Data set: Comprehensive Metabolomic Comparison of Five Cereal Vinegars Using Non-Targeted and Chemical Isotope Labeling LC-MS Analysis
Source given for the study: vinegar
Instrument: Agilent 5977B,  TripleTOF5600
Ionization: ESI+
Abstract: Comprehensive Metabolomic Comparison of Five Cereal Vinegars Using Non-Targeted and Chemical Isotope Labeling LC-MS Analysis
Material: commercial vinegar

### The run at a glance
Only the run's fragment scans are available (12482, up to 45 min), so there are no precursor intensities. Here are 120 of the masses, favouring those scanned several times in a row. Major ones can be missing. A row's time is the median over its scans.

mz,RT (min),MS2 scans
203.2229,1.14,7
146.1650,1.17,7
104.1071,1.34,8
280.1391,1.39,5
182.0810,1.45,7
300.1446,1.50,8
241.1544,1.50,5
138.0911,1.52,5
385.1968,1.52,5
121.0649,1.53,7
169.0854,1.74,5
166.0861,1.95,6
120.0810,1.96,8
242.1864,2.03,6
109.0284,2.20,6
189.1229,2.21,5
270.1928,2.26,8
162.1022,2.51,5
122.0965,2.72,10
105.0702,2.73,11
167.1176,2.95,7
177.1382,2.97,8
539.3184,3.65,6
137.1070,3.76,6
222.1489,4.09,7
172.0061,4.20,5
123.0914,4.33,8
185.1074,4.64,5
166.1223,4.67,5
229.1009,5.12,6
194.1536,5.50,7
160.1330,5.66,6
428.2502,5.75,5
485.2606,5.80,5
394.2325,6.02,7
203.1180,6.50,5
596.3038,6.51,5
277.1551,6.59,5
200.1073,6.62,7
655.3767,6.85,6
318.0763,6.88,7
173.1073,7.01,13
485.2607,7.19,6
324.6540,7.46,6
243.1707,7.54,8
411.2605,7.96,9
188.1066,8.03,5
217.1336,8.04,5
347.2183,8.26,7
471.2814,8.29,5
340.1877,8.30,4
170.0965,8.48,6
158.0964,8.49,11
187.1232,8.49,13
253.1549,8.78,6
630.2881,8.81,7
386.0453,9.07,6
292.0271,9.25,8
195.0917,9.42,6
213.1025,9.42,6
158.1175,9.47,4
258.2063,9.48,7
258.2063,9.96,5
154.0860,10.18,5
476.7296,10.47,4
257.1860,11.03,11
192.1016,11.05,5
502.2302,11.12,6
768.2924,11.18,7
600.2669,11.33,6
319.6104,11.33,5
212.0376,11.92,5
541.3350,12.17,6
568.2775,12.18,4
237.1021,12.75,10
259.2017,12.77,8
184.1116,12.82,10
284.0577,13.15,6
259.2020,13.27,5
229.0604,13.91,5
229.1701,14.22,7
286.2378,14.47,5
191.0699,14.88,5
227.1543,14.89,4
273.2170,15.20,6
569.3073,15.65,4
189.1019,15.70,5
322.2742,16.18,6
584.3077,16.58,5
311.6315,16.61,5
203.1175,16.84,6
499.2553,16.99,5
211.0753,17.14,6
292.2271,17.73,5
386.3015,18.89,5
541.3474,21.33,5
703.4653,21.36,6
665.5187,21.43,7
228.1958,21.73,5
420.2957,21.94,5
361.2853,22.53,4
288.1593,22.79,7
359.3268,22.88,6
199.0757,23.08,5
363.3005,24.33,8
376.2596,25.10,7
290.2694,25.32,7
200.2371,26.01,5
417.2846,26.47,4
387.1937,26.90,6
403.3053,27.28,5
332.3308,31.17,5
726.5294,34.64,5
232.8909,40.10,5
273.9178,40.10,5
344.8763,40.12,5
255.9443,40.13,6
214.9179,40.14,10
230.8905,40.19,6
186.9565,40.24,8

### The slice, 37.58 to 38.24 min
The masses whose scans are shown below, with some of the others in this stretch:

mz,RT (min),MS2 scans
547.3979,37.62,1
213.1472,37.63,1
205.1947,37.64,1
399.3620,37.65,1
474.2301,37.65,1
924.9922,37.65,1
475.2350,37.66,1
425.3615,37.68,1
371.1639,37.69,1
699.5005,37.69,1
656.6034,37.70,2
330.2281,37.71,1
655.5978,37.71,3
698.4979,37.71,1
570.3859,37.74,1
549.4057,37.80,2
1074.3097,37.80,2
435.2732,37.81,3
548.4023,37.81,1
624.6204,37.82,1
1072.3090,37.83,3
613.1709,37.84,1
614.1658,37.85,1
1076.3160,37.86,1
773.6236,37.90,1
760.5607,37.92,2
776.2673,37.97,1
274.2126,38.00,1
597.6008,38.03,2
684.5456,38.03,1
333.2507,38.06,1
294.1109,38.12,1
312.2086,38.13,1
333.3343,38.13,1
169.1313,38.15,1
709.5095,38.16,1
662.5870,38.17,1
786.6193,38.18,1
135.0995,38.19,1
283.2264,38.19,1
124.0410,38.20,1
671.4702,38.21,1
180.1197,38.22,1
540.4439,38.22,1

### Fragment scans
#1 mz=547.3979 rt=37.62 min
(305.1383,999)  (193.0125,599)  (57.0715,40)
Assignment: Likely formula C33H54O6 ([M+H]+, ion C33H55O6+). Estimated probability 0.75.
Fragment ions:
  305.1383 C17H21O5+
  193.0125 C9H5O5+
Structure candidates for C33H54O6 [M+H]+, most likely first:
  Tris(2-ethylhexyl)trimellitate, CCCCC(CC)COC(=O)c1ccc(C(=O)OCC(CC)CCCC)c(C(=O)OCC(CC)CCCC)c1: 0.30
  trioctyl benzene-1,2,4-tricarboxylate, CCCCCCCCOC(=O)c1ccc(C(=O)OCCCCCCCC)c(C(=O)OCCCCCCCC)c1: 0.21
  tris(6-methylheptyl) benzene-1,2,4-tricarboxylate, CC(C)CCCCCOC(=O)c1ccc(C(=O)OCCCCCC(C)C)c(C(=O)OCCCCCC(C)C)c1: 0.05
  CCCCCC(C)COC(=O)c1ccc(C(=O)OCCC(C)CCCC)c(C(=O)OCCCCC(C)CC)c1: 0.03
  something else: 0.41

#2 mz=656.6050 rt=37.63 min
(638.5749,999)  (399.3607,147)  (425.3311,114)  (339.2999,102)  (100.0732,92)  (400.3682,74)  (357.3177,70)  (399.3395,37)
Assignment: Best ion formula, uncertain: C39H79N2O5+. What was isolated is the M+1 isotope of that ion. Estimated probability 0.70.

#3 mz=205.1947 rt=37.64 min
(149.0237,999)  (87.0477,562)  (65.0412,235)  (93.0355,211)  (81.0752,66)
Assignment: Best ion formula, uncertain: C15H25+. This spectrum alone may not be enough to confirm it. Some main peaks are unassigned, so the spectrum may be mixed.

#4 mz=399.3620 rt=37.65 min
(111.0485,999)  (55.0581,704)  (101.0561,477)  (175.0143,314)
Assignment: Best ion formula, uncertain: C28H47O+. May be an in-source fragment.

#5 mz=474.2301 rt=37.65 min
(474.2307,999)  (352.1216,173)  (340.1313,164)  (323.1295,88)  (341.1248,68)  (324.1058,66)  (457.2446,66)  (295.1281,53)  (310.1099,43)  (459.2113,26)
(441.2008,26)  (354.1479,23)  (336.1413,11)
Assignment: Candidate ion formulas, none certain: C26H36NO5S+ 0.16.

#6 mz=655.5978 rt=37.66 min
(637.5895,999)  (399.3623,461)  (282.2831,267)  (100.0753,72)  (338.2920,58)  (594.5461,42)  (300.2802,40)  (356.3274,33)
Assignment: Likely formula C39H78N2O5 ([M+H]+, ion C39H79N2O5+). Estimated probability 0.98. Class: Fatty Acyls.
Fragment ions:
  637.5895 C39H77N2O4+ (H2O lost)
  594.5461 C37H72NO4+ (C2H7NO lost)
  100.0753 C5H10NO+
Structure candidates for C39H78N2O5 [M+H]+, most likely first:
  CCCCCCCCCCCCCCCC(=O)N(CCO)CC(O)CN(CCO)C(=O)CCCCCCCCCCCCCCC: 0.47
  CCCCCCCCCCCCCCCC(=O)N(CCO)C(C(C)O)N(CCO)C(=O)CCCCCCCCCCCCCCC: 0.13
  something else: 0.40

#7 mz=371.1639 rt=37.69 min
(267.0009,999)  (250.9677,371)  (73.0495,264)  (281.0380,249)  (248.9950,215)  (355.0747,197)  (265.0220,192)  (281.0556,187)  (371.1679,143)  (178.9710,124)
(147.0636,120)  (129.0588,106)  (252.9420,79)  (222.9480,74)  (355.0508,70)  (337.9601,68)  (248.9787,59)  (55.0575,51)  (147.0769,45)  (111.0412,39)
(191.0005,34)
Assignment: Likely siloxane background ion. Estimated probability 0.95.

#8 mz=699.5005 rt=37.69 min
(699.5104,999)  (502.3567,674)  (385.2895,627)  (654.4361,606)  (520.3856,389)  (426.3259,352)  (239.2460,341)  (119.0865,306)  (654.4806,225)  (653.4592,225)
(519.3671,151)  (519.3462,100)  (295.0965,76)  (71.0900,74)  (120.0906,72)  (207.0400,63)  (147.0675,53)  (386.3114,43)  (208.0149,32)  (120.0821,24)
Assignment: Losses from the precursor: CH3NO to 654.4806, C2H6O to 653.4592. Small ions: 119.0865 C9H11+.

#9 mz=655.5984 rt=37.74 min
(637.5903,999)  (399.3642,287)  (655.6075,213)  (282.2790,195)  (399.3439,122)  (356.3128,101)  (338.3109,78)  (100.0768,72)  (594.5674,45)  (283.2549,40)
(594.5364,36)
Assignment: Likely formula C39H78N2O5 ([M+H]+, ion C39H79N2O5+). Estimated probability 0.97.
Fragment ions:
  655.6075 C39H79N2O5+ precursor
  637.5903 C39H77N2O4+ (H2O lost)
  282.2790 C18H36NO+
  100.0768 C5H10NO+
Structure candidates for C39H78N2O5 [M+H]+, most likely first:
  CCCCCCCCCCCCCCCC(=O)N(CCO)CC(O)CN(CCO)C(=O)CCCCCCCCCCCCCCC: 0.47
  CCCCCCCCCCCCCCCC(=O)N(CCO)C(C(C)O)N(CCO)C(=O)CCCCCCCCCCCCCCC: 0.13
  something else: 0.40

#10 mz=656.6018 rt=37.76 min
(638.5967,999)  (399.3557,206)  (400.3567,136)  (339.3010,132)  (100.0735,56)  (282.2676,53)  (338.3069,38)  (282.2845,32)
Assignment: Likely formula C39H78N2O5 ([M+H]+, ion C39H79N2O5+). What was isolated is the M+1 isotope of that ion. Estimated probability 0.87.

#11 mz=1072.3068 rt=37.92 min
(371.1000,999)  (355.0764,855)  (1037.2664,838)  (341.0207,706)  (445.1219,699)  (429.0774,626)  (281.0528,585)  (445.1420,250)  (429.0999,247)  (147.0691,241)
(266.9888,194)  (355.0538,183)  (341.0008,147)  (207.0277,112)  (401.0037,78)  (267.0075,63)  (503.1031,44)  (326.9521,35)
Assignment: Likely siloxane background ion. A better scan would help confirm this. Estimated probability 0.93.

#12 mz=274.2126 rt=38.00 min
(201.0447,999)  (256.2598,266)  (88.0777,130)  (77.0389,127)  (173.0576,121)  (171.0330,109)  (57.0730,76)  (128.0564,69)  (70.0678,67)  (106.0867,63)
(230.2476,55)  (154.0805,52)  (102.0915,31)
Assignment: Best ion formula, uncertain: C13H28N3O3+. This spectrum alone may not be enough to confirm it.

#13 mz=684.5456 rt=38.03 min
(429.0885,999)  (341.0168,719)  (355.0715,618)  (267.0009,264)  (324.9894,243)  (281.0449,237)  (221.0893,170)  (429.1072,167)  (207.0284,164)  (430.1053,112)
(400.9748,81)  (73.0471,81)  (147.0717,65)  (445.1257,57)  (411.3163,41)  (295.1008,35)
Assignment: Likely siloxane background ion. A better scan would help confirm this. Estimated probability 0.93.

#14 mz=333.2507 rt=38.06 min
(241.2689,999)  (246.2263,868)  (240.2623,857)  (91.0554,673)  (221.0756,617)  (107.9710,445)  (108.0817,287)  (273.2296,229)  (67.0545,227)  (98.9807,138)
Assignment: Losses from the precursor: C2H4O2 to 273.2296. Small ions: 108.0817 C7H10N+, 91.0554 C7H7+, 67.0545 C5H7+. Often a marker: 91.0554 (benzyl or tropylium); isomers are possible.

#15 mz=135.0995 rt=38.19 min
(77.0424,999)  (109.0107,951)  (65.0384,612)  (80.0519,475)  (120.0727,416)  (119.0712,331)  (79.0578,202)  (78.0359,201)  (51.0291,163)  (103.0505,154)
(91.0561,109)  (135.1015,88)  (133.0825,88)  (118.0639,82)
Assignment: Unknown.

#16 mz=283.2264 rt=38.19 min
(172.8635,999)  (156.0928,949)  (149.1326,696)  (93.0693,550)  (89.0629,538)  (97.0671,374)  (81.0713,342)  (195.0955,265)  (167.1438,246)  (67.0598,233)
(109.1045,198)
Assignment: Small ions: 149.1326 C11H17+, 81.0713 C6H9+.

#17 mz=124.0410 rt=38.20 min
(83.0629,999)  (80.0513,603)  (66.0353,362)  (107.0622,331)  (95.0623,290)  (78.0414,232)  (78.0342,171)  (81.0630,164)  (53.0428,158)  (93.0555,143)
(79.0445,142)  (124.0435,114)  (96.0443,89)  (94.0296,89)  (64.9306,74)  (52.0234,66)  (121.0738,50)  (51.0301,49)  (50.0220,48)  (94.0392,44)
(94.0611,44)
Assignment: Losses from the precursor: CO2 to 80.0513. Small ions: 94.0296 C5H4NO+, 78.0342 C5H4N+.

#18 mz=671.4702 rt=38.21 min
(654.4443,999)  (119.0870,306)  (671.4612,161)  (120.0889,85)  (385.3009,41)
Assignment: Losses from the precursor: NH3 to 654.4443. Small ions: 119.0870 C9H11+.

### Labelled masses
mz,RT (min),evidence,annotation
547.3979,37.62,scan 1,probably C33H54O6 [M+H]+
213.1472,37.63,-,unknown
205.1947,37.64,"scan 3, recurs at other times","tentatively C15H25+ (the spectrum may be mixed) (perhaps background, or a peak's tail)"
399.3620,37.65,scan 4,tentatively C28H47O+
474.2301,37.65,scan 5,unknown
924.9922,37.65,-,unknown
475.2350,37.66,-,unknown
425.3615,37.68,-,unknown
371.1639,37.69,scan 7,probably a siloxane background ion
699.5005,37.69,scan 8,unknown
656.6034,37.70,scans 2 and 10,perhaps an isotope peak of C39H79N2O5+
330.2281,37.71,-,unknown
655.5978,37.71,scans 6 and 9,probably C39H78N2O5 [M+H]+
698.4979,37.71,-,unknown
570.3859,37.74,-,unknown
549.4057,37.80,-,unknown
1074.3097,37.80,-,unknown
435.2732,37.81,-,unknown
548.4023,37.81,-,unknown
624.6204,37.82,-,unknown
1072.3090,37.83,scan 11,probably a siloxane background ion
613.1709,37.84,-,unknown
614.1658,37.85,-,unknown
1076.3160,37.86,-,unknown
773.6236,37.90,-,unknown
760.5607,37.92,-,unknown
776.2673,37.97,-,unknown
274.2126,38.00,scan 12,tentatively C13H28N3O3+
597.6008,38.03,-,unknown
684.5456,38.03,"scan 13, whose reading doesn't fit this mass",unknown
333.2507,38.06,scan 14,unknown
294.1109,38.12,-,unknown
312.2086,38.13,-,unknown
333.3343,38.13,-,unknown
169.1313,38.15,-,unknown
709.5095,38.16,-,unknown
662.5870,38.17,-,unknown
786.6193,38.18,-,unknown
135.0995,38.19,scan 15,unknown
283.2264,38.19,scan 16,unknown
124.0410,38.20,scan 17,unknown
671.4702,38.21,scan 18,unknown
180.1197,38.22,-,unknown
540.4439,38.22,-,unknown